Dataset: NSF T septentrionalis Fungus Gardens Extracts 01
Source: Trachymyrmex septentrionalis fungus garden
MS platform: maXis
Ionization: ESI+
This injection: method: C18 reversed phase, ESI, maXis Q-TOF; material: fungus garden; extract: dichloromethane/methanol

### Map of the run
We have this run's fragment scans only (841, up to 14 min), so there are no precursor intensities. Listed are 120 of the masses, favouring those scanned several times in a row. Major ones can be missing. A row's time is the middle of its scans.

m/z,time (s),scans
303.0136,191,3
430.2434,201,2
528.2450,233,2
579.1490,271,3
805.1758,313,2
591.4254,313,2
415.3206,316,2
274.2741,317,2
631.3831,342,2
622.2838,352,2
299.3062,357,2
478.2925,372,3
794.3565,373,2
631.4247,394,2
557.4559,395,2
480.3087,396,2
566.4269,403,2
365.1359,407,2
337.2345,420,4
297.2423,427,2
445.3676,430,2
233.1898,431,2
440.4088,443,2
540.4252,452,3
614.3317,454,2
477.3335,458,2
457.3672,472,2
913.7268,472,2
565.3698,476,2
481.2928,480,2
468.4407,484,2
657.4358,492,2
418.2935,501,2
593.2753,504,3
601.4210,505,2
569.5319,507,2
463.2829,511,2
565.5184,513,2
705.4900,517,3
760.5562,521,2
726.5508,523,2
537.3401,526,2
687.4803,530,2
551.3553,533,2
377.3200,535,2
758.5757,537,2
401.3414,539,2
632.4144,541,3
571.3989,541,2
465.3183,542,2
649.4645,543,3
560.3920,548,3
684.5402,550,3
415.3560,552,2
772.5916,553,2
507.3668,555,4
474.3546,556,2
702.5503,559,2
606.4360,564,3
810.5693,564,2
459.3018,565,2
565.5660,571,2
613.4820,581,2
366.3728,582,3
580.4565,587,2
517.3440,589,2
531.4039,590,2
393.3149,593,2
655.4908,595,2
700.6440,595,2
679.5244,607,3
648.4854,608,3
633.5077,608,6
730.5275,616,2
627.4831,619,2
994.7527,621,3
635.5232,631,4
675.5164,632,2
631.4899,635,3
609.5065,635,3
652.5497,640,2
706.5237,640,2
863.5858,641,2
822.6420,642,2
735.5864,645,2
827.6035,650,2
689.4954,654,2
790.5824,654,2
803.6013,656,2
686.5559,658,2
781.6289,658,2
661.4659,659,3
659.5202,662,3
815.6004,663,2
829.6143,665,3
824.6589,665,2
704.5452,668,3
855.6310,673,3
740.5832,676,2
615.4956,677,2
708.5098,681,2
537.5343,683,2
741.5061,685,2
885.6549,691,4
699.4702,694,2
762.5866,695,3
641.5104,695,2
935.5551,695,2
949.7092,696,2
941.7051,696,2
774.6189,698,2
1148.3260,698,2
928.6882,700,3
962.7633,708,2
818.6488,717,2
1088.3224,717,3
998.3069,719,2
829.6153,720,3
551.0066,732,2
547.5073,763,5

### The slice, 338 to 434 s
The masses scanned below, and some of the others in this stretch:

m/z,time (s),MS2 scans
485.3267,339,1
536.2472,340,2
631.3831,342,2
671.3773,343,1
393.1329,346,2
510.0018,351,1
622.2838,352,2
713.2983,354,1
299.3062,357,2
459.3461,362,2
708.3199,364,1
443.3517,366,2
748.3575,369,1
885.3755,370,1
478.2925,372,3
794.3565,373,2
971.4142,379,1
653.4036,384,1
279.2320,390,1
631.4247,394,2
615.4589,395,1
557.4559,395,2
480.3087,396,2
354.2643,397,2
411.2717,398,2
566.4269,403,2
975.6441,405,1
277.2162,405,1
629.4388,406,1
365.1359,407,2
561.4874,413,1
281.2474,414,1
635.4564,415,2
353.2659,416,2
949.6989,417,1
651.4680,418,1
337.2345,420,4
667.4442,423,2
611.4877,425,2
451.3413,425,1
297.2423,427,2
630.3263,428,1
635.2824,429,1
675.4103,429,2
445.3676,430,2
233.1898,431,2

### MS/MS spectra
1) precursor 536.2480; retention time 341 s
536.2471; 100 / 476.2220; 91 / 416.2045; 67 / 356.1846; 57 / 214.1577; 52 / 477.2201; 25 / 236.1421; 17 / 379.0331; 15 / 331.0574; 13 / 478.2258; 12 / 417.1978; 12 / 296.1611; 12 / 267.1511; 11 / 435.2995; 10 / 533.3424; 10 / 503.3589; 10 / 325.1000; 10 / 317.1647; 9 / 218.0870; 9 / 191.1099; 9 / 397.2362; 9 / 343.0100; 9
Best ion formula, uncertain: C25H39NNaO10+. A better scan would help confirm this.

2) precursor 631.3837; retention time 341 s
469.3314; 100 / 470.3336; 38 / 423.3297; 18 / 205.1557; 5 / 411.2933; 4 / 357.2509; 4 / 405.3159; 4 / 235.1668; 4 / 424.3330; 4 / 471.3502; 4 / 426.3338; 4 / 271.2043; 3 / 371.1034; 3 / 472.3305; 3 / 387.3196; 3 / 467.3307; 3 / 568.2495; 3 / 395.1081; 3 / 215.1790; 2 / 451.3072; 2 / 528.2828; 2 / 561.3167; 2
Best ion formula, uncertain: C36H55O9+. A better scan would help confirm this. (p = 0.86).
Peaks: 469.3314 C30H45O4+ | 423.3297 C22H47O7+ | 411.2933 C20H43O8+ | 405.3159 C29H41O+

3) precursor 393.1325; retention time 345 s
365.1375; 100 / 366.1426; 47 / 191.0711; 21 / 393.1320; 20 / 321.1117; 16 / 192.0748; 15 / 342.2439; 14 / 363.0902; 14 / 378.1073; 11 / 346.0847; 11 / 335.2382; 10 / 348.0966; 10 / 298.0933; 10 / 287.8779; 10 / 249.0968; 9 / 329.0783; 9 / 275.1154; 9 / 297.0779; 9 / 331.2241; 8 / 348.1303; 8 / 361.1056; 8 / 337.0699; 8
C23H21O6+; most likely C23H20O6 as [M+H]+. No structure assigned. (p = 0.90). Class: Isoflavonoids.
Possible structures for C23H22O7 [M+H-H2O]+ (probability): [IIN-based: Match], C=C(C)C1Cc2c(ccc3c2OC2COc4cc(OC)c(OC)cc4C2(O)C3=O)O1 0.19 | Tephrosin, COc1cc2c(cc1OC)C1(O)C(=O)c3ccc4c(c3OC1CO2)C=CC(C)(C)O4 0.10 | Sarcolobine, COc1cc2c(cc1OC)C1(O)C(=O)c3ccc4c(c3OC1CO2)C1C(O4)C1(C)C 0.09 | COc1cc2c(cc1OC)C1(O)C(=O)c3ccc4oc(C(C)C)cc4c3OC1CO2 0.03 | something else 0.59
Peaks: 393.1320 precursor | 365.1375 C22H21O5+ loss of CO | 361.1056 C22H17O5+ loss of CH4O | 346.0847 C21H14O5+• | 337.0699 C19H13O6+ loss of C4H8 | 321.1117 C20H17O4+ loss of C3H4O2 | 191.0711 C11H11O3+

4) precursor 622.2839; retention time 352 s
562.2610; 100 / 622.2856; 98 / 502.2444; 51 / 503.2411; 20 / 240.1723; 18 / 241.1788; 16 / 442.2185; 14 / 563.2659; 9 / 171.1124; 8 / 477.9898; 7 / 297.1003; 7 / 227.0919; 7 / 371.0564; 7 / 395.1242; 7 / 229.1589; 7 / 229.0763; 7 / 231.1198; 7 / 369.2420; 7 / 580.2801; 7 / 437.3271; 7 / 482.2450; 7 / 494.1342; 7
Best ion formula, uncertain: C29H45NNaO12+. A better scan would help confirm this. (p = 0.71).
Peaks: 622.2856 precursor | 562.2610 C27H41NNaO10+ loss of C2H4O2 | 502.2444 C27H36NO8+ | 442.2185 C23H33NNaO6+ | 437.3271 C26H45O5+ | 371.0564 C13H16NaO11+ | 369.2420 C24H33O3+ | 241.1788 C14H25O3+ | 240.1723 C15H23NNa+ | 231.1198 C9H20NaO5+ | 229.1589 C16H21O+ | 227.0919 C11H15O5+

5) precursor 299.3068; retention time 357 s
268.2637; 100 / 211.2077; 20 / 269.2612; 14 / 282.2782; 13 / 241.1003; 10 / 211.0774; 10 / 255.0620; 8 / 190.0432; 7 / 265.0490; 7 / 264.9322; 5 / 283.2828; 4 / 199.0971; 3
C18H39N2O+; most likely C18H38N2O as [M+H]+. No structure assigned. A better scan would help confirm this. (p = 0.73).
Peaks: 282.2782 C18H36NO+ loss of NH3 | 268.2637 C17H34NO+ loss of CH5N

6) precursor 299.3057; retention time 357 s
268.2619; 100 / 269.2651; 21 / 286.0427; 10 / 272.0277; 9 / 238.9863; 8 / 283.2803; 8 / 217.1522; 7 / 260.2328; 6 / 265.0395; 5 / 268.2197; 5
Best ion formula, uncertain: C18H39N2O+. A better scan would help confirm this.

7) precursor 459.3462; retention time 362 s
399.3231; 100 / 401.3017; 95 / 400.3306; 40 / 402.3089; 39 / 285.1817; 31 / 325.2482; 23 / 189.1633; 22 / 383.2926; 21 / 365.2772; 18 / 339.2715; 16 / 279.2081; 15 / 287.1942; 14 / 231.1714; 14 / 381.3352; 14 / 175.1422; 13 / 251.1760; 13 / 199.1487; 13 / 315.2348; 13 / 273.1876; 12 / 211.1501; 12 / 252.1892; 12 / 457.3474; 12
Best ion formula, uncertain: C29H47O4+.

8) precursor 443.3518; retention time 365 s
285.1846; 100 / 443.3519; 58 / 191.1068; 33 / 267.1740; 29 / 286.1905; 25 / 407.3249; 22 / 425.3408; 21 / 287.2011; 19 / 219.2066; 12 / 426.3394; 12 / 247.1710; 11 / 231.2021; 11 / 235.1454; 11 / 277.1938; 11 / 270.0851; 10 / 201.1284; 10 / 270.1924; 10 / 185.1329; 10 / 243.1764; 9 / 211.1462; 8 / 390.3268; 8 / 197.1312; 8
Ion formula C29H47O3+; adduct and structure open. (p = 0.99). Class: Steroids and steroid derivatives.
Peaks: 443.3519 precursor | 425.3408 C29H45O2+ loss of H2O | 287.2011 C19H27O2+ | 285.1846 C19H25O2+ | 191.1068 C12H15O2+ | 185.1329 C14H17+

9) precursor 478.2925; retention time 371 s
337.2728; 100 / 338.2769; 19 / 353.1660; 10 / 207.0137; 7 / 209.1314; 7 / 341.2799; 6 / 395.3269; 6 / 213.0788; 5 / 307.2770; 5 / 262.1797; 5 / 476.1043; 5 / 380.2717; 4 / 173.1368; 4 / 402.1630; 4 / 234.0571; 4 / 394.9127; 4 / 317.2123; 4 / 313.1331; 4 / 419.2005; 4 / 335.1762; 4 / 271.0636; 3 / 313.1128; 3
Level 3: LPE 18:2 | C23H44NO7P | [M+H]+.
Peaks: 337.2728 C21H37O3+ | 262.1797 C16H24NO2+ | 209.1314 C16H17+

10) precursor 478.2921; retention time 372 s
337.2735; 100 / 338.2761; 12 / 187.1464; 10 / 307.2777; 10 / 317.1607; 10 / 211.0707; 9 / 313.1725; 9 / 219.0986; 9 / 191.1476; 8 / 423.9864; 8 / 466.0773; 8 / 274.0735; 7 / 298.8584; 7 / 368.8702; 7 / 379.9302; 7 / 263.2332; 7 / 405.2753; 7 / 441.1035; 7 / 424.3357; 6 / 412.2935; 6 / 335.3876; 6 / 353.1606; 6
Lipid: LPE 18:2 (C23H44NO7P, [M+H]+). Double-bond position and branching are not determined.
Peaks: 405.2753 C21H42O5P+ loss of C2H3NO2 | 337.2735 C21H37O3+

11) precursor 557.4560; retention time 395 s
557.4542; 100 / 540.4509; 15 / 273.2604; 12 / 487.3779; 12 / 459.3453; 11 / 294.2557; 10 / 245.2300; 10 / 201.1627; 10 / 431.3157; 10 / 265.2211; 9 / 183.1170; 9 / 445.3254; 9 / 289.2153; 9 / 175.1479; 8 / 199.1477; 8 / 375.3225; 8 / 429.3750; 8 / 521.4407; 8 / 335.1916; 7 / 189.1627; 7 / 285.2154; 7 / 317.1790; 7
Best ion formula, uncertain: C36H61O4+.

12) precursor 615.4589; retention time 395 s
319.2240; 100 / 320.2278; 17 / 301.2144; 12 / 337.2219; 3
Ion formula C36H64NaO6+; adduct and structure open. (p = 0.96). Class: Fatty Acyls.
Peaks: 319.2240 C18H32NaO3+ | 301.2144 C18H30NaO2+

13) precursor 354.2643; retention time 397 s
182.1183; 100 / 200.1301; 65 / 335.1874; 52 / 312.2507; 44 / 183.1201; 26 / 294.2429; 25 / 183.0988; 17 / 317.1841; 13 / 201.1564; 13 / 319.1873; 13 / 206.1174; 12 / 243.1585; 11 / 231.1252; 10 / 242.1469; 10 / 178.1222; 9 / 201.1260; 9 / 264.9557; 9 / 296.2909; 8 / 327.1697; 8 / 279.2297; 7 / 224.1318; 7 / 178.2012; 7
Ion formula C20H36NO4+; adduct and structure open.

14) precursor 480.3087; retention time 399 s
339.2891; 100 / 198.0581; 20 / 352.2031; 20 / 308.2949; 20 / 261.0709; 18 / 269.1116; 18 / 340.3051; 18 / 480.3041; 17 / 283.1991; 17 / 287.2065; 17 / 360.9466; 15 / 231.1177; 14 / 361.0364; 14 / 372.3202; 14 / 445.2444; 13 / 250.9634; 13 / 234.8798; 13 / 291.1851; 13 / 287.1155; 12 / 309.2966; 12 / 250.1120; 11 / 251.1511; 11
LPE 18:1, C23H46NO7P, [M+H]+; lysophosphatidylethanolamine by its class-specific fragments. Double-bond position and branching are not determined.
Peaks: 480.3041 precursor | 339.2891 C21H39O3+ | 308.2949 C20H38NO+ | 251.1511 C14H21NO3+• | 231.1177 C18H15+

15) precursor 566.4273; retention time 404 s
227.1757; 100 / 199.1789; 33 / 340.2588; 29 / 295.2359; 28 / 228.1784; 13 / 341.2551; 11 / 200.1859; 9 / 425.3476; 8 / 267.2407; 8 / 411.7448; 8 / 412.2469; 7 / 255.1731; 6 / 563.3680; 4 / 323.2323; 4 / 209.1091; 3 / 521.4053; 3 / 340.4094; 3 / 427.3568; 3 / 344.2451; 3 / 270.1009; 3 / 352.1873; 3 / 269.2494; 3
C30H56N5O5+; most likely C30H55N5O5 as [M+H]+. No structure assigned. (p = 0.90). Class: Carboxylic acids and derivatives.
Possible structures for C30H55N5O5 [M+H]+ (probability): CC(C)CC1NC(=O)C(CC(C)C)NC(=O)C(CC(C)C)NC(=O)C(CC(C)C)NC(=O)C(CC(C)C)NC1=O 0.19 | Viscumamide, CCC(C)C1NC(=O)C(CC(C)C)NC(=O)C(C(C)CC)NC(=O)C(CC(C)C)NC(=O)C(CC(C)C)NC1=O 0.13 | Clavatustide C, CCC(C)C1NC(=O)C(CC(C)C)NC(=O)C(CC(C)C)NC(=O)C(CC(C)C)NC(=O)C(C(C)CC)NC1=O 0.07 | Cyclo-(L-Ile-Leu-Leu-Leu-Leu), CCC(C)C1NC(=O)C(CC(C)C)NC(=O)C(CC(C)C)NC(=O)C(CC(C)C)NC(=O)C(CC(C)C)NC1=O 0.07 | something else 0.54
Peaks: 425.3476 C23H45N4O3+ | 341.2551 C17H33N4O3+ | 340.2588 C18H34N3O3+ | 295.2359 C15H29N5O+• | 227.1757 C12H23N2O2+ | 200.1859 C9H22N5+

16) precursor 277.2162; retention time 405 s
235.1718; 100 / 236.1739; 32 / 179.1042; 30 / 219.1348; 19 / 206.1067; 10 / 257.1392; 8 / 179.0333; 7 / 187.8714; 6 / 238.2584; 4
Ion formula C18H29O2+; adduct and structure open. A better scan would help confirm this. Some main peaks are unassigned, so the spectrum may be mixed.

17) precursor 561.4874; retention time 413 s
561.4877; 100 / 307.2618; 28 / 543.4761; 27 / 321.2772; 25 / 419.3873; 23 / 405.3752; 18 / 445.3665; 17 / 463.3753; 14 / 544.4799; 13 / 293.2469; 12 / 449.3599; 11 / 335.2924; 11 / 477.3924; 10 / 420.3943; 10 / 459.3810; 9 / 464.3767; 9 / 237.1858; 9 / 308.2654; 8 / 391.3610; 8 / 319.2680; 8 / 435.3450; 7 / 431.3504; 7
Ion formula C36H65O4+; adduct and structure open. (p = 0.99).
Peaks: 561.4877 precursor | 543.4761 C36H63O3+ loss of H2O | 477.3924 C30H53O4+ loss of C6H12 | 459.3810 C30H51O3+ | 449.3599 C28H49O4+ | 445.3665 C29H49O3+ | 435.3450 C27H47O4+ | 431.3504 C28H47O3+ | 419.3873 C28H51O2+ | 321.2772 C21H37O2+ | 307.2618 C20H35O2+ | 293.2469 C19H33O2+ | 237.1858 C15H25O2+

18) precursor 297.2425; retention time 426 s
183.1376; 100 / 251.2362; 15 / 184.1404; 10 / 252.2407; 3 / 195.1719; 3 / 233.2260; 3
C18H33O3+; most likely C18H32O3 as [M+H]+. No structure assigned. (p = 0.91).
Peaks: 251.2362 C17H31O+ loss of CH2O2 | 183.1376 C11H19O2+

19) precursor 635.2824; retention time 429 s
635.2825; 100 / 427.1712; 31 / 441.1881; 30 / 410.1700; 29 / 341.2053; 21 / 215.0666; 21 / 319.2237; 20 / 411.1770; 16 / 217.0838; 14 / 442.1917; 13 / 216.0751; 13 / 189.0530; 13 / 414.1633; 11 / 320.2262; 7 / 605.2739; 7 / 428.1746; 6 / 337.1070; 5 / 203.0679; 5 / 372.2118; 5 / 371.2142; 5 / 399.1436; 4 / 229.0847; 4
C34H44NaO10+; most likely C34H44O10 as [M+Na]+. No structure assigned. (p = 0.94).
Peaks: 635.2825 precursor | 605.2739 C33H42NaO9+ loss of CH2O | 441.1881 C23H30NaO7+ | 427.1712 C22H28NaO7+ | 414.1633 C21H27NaO7+• | 411.1770 C22H28NaO6+ | 410.1700 C22H27NaO6+• | 399.1436 C22H23O7+ | 337.1070 C20H17O5+ | 319.2237 C18H32NaO3+ | 229.0847 C14H13O3+ | 217.0838 C11H14NaO3+ | 216.0751 C11H13NaO3+• | 215.0666 C11H12NaO3+ | 203.0679 C10H12NaO3+ | 189.0530 C9H10NaO3+

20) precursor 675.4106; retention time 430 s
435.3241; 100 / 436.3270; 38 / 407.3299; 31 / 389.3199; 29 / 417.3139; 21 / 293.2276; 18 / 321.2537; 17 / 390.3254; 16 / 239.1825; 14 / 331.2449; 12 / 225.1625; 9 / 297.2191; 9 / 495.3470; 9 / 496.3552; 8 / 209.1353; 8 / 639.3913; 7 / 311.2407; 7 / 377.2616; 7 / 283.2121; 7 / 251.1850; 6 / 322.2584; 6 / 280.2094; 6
Ion formula C38H59O10+; adduct and structure open. (p = 0.95).
Peaks: 639.3913 C38H55O8+ loss of 2 H2O | 495.3470 C32H47O4+ | 435.3241 C30H43O2+ | 417.3139 C30H41O+ | 407.3299 C29H43O+ | 389.3199 C29H41+ | 251.1850 C12H27O5+ | 225.1625 C17H21+

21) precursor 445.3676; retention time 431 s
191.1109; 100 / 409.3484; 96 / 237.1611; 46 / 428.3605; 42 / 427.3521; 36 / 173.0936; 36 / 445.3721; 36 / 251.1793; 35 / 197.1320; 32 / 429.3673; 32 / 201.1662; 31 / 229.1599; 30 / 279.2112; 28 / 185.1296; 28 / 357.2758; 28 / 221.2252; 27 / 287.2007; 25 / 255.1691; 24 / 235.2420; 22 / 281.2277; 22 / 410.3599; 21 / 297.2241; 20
Best ion formula, uncertain: C29H49O3+. Some main peaks are unassigned, so the spectrum may be mixed.

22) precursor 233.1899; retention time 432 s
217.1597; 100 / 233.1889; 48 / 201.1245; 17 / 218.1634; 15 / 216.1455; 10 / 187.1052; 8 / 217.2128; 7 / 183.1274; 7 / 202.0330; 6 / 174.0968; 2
Ion formula C16H25O+; adduct and structure open. A better scan would help confirm this.

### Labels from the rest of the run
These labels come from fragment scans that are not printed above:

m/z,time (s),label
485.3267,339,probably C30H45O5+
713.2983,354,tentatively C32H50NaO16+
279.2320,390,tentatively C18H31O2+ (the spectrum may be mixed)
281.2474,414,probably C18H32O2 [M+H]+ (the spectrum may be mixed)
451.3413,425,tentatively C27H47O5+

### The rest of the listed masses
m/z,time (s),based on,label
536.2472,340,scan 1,tentatively C25H39NNaO10+
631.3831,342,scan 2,tentatively C36H55O9+
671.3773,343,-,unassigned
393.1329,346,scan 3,probably C23H20O6 [M+H]+
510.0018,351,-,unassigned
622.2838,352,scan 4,tentatively C29H45NNaO12+
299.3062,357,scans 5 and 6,probably C18H38N2O [M+H]+
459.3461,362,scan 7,tentatively C29H47O4+
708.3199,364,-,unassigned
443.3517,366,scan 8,C29H47O3+
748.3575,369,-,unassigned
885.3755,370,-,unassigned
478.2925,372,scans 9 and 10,"LPE 18:2, C23H44NO7P [M+H]+"
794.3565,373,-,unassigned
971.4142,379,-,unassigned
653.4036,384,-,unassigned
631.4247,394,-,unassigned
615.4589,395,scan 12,C36H64NaO6+
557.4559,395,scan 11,tentatively C36H61O4+
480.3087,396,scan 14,"LPE 18:1, C23H46NO7P [M+H]+"
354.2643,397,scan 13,probably C20H36NO4+
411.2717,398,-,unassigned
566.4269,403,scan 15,probably C30H55N5O5 [M+H]+
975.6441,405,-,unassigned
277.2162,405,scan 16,probably C18H29O2+ (the spectrum may be mixed)
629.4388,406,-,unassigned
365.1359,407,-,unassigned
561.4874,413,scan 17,C36H65O4+
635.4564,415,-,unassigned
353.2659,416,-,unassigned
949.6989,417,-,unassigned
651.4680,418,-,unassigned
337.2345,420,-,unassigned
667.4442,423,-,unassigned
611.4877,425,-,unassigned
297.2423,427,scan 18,probably C18H32O3 [M+H]+
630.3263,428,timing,probably [M+NH4]+ of the molecule that gives 635.2824 (C34H44O10)
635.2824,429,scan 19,probably C34H44O10 [M+Na]+
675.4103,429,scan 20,C38H59O10+
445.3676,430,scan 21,tentatively C29H49O3+ (the spectrum may be mixed)
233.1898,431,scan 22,probably C16H25O+

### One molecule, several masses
- At 429 s, 2 masses probably come from one molecule, C34H44O10: 635.2824 [M+Na]+ and 630.3263 [M+NH4]+.